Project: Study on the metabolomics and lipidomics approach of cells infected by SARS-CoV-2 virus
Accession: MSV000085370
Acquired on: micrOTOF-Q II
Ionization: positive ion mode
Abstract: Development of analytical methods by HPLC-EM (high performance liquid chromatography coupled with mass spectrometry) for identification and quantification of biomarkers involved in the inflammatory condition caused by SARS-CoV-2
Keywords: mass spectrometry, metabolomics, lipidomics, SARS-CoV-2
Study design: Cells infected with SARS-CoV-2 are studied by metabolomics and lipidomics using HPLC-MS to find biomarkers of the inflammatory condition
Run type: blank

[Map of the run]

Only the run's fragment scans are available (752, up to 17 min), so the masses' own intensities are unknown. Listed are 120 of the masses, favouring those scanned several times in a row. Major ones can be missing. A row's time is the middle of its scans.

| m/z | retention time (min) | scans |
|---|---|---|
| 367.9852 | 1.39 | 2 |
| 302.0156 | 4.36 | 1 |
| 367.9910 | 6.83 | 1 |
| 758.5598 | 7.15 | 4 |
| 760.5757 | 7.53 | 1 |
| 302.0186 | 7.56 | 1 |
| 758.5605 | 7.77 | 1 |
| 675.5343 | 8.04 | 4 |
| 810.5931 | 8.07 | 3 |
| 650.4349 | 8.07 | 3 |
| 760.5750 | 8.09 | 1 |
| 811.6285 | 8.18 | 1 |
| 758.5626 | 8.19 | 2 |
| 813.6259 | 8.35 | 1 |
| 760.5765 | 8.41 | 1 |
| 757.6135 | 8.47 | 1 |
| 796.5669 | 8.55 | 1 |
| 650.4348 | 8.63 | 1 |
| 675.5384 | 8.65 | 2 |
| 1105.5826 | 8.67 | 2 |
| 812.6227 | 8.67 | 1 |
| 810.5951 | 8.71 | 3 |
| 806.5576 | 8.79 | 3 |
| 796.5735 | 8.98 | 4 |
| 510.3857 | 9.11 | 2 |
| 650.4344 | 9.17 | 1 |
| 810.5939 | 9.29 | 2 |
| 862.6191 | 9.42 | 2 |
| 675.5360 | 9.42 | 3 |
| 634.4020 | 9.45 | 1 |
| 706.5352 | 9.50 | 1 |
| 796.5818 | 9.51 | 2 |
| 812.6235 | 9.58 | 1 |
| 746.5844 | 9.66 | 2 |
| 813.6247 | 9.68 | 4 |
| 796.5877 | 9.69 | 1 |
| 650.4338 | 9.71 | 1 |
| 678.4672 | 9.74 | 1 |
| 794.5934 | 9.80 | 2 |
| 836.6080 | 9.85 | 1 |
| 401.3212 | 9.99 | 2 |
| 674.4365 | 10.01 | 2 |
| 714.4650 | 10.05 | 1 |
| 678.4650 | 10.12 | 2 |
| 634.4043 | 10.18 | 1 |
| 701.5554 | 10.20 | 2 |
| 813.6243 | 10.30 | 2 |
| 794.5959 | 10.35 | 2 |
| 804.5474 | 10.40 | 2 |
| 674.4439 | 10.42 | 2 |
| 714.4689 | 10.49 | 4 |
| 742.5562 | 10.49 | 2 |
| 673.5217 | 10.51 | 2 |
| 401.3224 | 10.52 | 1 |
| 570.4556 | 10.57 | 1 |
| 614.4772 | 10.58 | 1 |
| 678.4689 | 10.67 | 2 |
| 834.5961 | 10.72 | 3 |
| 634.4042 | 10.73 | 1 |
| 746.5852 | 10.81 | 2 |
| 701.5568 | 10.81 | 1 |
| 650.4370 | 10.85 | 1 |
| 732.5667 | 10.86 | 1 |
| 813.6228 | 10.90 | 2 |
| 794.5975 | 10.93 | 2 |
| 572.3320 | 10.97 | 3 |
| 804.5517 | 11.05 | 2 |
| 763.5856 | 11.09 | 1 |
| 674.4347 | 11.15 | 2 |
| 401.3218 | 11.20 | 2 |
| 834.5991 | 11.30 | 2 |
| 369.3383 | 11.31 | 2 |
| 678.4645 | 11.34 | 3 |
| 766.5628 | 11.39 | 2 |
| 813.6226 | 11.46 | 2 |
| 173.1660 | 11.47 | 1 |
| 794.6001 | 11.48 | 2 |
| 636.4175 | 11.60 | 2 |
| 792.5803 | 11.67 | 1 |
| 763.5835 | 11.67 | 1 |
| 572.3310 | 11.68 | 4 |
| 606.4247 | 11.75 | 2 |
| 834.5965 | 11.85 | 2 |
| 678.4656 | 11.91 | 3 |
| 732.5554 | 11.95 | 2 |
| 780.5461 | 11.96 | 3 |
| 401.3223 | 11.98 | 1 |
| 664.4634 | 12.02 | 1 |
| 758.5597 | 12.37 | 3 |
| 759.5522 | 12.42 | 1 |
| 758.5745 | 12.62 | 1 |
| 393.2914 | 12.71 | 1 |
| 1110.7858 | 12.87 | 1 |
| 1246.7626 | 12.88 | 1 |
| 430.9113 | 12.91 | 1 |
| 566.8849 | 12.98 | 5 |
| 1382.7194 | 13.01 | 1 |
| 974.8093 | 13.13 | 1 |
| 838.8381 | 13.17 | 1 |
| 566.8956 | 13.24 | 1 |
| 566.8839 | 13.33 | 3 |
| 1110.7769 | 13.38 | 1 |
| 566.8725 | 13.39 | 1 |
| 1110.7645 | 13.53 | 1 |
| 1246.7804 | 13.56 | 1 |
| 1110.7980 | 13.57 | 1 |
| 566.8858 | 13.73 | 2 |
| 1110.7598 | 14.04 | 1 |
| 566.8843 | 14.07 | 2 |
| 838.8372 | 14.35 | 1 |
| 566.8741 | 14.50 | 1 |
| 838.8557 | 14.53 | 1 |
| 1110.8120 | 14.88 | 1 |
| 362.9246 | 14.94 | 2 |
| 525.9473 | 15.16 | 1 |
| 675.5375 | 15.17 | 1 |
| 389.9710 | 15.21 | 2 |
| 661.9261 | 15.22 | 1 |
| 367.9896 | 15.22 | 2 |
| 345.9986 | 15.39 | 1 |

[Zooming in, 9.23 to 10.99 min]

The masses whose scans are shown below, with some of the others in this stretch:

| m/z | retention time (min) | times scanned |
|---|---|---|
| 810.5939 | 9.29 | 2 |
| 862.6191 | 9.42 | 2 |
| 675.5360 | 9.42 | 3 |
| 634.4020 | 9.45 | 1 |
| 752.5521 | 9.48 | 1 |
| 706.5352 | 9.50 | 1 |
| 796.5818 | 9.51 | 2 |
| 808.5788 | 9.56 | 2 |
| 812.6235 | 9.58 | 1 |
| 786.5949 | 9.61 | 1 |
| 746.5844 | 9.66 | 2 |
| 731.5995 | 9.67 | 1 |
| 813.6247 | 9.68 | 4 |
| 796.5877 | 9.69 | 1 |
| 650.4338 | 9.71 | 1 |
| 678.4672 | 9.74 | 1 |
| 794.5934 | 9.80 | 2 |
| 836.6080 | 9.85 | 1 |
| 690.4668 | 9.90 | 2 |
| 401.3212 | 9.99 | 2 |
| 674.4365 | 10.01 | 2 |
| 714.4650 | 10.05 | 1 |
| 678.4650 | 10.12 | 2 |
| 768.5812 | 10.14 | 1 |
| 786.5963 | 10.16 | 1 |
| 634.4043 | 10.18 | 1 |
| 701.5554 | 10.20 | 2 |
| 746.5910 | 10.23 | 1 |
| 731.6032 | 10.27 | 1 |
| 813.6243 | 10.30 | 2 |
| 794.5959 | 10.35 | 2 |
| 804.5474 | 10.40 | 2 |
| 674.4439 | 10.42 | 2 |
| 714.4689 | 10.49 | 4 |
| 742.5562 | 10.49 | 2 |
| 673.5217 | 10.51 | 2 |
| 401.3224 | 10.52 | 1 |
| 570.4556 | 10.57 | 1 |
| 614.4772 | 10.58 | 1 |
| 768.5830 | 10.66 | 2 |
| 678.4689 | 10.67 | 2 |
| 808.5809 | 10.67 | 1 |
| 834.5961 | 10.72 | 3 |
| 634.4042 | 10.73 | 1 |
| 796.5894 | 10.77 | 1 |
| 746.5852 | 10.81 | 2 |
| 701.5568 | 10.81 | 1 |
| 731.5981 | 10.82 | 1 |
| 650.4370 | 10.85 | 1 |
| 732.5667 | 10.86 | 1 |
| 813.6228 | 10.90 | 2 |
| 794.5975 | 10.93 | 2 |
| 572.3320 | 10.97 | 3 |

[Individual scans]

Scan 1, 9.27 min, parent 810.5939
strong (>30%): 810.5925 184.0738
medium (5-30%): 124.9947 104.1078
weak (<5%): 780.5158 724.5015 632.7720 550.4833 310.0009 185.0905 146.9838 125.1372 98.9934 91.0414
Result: Ion C46H85NO8P+, likely [M+H]+ of C46H84NO8P; structure open.
Assigned peaks: 810.5925: C46H85NO8P+ precursor | 146.9838: C4H4O4P+

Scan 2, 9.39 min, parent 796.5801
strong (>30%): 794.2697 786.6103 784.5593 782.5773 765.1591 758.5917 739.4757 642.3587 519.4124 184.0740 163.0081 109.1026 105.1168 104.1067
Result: Ion C45H83NO8P+, likely [M+H]+ of C45H82NO8P; structure open.

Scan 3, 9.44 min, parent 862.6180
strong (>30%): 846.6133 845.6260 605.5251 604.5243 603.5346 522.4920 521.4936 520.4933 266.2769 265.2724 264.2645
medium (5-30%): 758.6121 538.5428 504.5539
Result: The ion is C46H88NO13+. This scan alone may not settle the call.

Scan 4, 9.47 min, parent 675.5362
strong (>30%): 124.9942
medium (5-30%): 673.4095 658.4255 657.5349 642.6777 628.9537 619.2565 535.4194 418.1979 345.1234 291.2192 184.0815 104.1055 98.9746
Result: Best ion formula, uncertain: C37H76N2O6P+.

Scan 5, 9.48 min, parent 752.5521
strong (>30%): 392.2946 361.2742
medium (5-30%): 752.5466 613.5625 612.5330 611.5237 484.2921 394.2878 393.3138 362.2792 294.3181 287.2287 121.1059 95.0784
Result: The ion is C43H79NO7P+.
Assigned peaks: 752.5466: C43H79NO7P+ precursor | 612.5330: C40H70NO3+ (C3H9O4P lost) | 484.2921: C26H45O6P+• | 393.3138: C28H41O+ | 392.2946: C27H38NO+

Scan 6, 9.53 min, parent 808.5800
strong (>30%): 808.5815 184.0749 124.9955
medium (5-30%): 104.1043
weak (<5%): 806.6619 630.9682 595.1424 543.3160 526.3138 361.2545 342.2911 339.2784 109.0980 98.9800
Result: Best ion formula, uncertain: C44H84NNaO8P+. This ion alone may not settle the call.

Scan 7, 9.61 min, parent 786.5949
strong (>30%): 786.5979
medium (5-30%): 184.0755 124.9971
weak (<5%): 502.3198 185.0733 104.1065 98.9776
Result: The ion is C44H85NO8P+.
Assigned peaks: 786.5979: C44H85NO8P+ precursor | 184.0755: C12H10NO+ | 104.1065: C5H14NO+

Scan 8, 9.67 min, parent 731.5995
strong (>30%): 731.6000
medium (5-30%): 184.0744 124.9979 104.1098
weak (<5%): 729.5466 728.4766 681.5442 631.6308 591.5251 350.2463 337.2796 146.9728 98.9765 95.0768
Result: The ion is C41H84N2O6P+. Likely class: Sphingolipids.
Assigned peaks: 731.6000: C41H84N2O6P+ precursor | 350.2463: C24H32NO+

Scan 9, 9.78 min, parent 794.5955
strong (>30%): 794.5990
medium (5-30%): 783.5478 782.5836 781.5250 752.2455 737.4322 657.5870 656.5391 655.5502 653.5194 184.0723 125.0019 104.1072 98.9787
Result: Level 3: PC O-38:5 | C46H84NO7P | [M+H]+.
Assigned peaks: 794.5990: C46H85NO7P+ precursor | 184.0723: C5H15NO4P+ | 104.1072: C5H14NO+

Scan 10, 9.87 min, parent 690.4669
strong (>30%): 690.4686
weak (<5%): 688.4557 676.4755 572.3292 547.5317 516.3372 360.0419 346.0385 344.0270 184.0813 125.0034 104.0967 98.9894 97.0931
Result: Best ion formula, uncertain: C36H69NO9P+. This scan alone may not settle the call.

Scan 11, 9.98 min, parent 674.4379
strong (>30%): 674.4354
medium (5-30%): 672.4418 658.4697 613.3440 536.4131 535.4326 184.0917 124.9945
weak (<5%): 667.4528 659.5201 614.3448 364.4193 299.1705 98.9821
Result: Best ion formula, uncertain: C35H65NO9P+. This scan alone may not settle the call.

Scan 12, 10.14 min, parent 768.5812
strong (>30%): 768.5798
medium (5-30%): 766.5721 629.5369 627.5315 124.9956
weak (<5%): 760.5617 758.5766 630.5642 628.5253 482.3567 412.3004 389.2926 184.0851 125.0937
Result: Best ion formula, uncertain: C44H83NO7P+. This ion alone may not settle the call.

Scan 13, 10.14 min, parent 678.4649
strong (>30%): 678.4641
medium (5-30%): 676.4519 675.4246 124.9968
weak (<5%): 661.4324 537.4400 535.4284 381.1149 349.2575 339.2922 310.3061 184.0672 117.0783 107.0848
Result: Low-mass fragments fit 107.0848 C8H11+.

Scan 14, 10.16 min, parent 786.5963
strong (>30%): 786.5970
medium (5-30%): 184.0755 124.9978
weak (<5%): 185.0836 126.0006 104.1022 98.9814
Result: The ion is C44H85NO8P+.

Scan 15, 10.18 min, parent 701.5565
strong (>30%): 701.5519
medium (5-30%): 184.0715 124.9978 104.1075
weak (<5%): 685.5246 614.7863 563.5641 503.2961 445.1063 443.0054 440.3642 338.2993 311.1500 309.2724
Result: Lipid: SM 34:2;O2 (C39H77N2O6P, [M+H]+). Sum composition; the individual chains are not resolved.
Assigned peaks: 701.5519: C39H78N2O6P+ precursor | 685.5246: C38H74N2O6P+ (CH4 lost) | 311.1500: C15H24N2O3P+ | 184.0715: C5H15NO4P+

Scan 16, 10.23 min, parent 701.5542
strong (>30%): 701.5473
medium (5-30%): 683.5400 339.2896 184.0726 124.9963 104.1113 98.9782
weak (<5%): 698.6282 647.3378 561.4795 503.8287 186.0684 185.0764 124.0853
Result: Lipid: SM 34:2;O2 (C39H77N2O6P, [M+H]+).
Assigned peaks: 701.5473: C39H78N2O6P+ precursor | 184.0726: C5H15NO4P+

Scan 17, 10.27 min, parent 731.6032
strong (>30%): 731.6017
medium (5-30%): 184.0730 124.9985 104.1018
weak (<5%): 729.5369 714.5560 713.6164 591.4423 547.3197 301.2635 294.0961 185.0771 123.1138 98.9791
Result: Fragments are those of a sphingomyelin. Mass fits SM 36:1;O2, C41H83N2O6P, as [M+H]+. Only the total of carbons and double bonds is known.
Assigned peaks: 731.6017: C41H84N2O6P+ precursor | 591.4423: C31H64N2O6P+ (C10H20 lost) | 184.0730: C5H15NO4P+

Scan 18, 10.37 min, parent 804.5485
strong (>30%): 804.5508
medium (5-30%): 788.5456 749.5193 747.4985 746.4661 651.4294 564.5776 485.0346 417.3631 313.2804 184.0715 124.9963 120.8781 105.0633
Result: Fragments are those of a phosphatidylcholine. Mass fits PC 38:7, C46H78NO8P, as [M+H]+.
Assigned peaks: 804.5508: C46H79NO8P+ precursor | 184.0715: C5H15NO4P+

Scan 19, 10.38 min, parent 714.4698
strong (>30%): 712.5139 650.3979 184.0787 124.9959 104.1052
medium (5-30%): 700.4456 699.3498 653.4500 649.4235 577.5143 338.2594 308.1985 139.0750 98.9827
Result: Best ion formula, uncertain: C38H69NO9P+. This scan alone may not settle the call.

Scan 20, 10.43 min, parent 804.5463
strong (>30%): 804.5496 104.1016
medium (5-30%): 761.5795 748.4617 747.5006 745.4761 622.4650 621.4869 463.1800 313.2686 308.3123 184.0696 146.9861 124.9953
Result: Best ion formula, uncertain: C46H79NO8P+.

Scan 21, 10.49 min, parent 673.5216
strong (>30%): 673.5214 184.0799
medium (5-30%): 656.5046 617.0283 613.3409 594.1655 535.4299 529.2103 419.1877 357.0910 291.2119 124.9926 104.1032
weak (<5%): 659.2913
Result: Best ion formula, uncertain: C37H74N2O6P+. This scan alone may not settle the call.

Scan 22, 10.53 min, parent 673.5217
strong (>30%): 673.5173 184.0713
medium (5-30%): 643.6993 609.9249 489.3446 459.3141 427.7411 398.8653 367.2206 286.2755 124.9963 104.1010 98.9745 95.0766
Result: Lipid: SM 32:2;O2 (C37H73N2O6P, [M+H]+).
Assigned peaks: 673.5173: C37H74N2O6P+ precursor | 489.3446: C25H50N2O5P+ (C12H24O lost) | 184.0713: C5H15NO4P+

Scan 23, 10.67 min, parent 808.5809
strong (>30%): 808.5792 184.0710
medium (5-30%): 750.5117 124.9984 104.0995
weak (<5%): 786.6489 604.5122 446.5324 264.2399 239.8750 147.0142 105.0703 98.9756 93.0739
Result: Lipid: PC 38:5 (C46H82NO8P, [M+H]+). Only the total of carbons and double bonds is known.
Assigned peaks: 808.5792: C46H83NO8P+ precursor | 750.5117: C43H75O8P+• | 184.0710: C5H15NO4P+ | 105.0703: C8H9+

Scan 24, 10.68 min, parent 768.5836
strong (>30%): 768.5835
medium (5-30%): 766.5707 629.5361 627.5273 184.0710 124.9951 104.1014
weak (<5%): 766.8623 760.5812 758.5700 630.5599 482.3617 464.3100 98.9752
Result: Best ion formula, uncertain: C44H83NO7P+.

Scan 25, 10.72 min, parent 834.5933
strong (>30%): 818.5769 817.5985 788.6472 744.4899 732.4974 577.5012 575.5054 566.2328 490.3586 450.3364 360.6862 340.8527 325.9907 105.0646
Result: Best ion formula, uncertain: C48H85NO8P+. This scan alone may not settle the call.

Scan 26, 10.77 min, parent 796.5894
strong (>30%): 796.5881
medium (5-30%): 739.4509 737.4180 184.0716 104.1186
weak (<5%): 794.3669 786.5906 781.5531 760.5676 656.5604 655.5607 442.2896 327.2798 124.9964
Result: Neutral losses: 2 H2O to 760.5676. Low-mass fragments fit 104.1186 C4H14N3+.

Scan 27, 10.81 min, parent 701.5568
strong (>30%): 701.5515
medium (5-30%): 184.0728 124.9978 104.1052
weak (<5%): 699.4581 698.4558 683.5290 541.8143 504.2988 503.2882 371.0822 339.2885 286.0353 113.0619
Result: sphingomyelin; SM 34:2;O2; C39H77N2O6P; [M+H]+. Sum composition; the individual chains are not resolved.
Assigned peaks: 701.5515: C39H78N2O6P+ precursor | 184.0728: C5H15NO4P+

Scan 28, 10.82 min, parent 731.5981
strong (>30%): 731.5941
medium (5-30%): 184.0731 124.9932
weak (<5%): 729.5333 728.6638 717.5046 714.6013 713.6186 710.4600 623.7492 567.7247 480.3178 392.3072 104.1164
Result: Level 3: SM 36:1;O2 | C41H83N2O6P | [M+H]+. Sum composition; the individual chains are not resolved.
Assigned peaks: 731.5941: C41H84N2O6P+ precursor | 184.0731: C5H15NO4P+

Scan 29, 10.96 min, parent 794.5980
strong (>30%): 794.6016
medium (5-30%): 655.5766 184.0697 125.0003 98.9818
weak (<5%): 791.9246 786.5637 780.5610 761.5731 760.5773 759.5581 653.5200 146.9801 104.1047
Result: Best ion formula, uncertain: C46H85NO7P+. This scan alone may not settle the call.

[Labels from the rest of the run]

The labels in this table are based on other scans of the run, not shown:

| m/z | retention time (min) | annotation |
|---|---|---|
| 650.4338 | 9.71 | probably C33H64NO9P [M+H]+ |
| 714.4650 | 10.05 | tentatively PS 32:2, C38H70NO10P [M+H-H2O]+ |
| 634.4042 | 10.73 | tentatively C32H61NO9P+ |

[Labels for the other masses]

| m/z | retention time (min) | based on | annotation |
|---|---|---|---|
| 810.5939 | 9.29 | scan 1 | probably C46H84NO8P [M+H]+ |
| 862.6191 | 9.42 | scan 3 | probably C46H88NO13+ |
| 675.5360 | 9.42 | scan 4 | tentatively C37H76N2O6P+ |
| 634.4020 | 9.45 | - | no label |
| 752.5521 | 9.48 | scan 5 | C43H79NO7P+ |
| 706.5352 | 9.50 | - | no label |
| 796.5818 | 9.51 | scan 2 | probably C45H82NO8P [M+H]+ |
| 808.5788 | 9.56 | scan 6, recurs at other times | tentatively C44H84NNaO8P+ (perhaps background, or a peak's tail) |
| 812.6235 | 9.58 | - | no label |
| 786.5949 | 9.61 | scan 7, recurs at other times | C44H85NO8P+ (perhaps background, or a peak's tail) |
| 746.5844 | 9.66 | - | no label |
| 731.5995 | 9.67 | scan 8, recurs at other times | C41H84N2O6P+ (perhaps background, or a peak's tail) |
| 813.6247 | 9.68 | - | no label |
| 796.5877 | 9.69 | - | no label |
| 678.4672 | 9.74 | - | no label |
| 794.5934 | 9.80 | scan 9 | PC O-38:5, C46H84NO7P [M+H]+ |
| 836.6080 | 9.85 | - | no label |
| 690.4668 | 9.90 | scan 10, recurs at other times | tentatively C36H69NO9P+ (perhaps background, or a peak's tail) |
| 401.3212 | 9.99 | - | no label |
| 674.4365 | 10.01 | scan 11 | tentatively C35H65NO9P+ |
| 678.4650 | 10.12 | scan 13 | no label |
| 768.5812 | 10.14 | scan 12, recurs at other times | tentatively C44H83NO7P+ (perhaps background, or a peak's tail) |
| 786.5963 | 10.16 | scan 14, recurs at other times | probably C44H85NO8P+ (perhaps background, or a peak's tail) |
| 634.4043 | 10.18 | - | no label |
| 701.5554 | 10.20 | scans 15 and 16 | SM 34:2;O2, C39H77N2O6P [M+H]+ |
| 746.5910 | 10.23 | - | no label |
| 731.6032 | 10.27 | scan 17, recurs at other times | SM 36:1;O2, C41H83N2O6P [M+H]+ (perhaps background, or a peak's tail) |
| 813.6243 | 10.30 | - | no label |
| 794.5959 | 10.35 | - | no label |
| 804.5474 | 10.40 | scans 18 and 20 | PC 38:7, C46H78NO8P [M+H]+ |
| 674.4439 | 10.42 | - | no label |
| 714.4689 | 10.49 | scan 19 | tentatively C38H69NO9P+ |
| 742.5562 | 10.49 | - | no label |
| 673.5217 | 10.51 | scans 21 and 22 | SM 32:2;O2, C37H73N2O6P [M+H]+ |
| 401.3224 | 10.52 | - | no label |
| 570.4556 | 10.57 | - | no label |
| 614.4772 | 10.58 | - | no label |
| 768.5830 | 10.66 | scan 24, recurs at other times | tentatively C44H83NO7P+ (perhaps background, or a peak's tail) |
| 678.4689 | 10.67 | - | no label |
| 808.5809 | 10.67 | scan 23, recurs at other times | PC 38:5, C46H82NO8P [M+H]+ (perhaps background, or a peak's tail) |
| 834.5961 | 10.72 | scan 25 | tentatively C48H85NO8P+ |
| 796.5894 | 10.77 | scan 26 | no label |
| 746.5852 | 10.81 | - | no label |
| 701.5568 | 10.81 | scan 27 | SM 34:2;O2, C39H77N2O6P [M+H]+ |
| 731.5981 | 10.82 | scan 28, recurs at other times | SM 36:1;O2, C41H83N2O6P [M+H]+ (perhaps background, or a peak's tail) |
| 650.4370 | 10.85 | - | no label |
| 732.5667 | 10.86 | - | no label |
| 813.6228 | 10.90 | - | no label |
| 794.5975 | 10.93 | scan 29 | tentatively C46H85NO7P+ |
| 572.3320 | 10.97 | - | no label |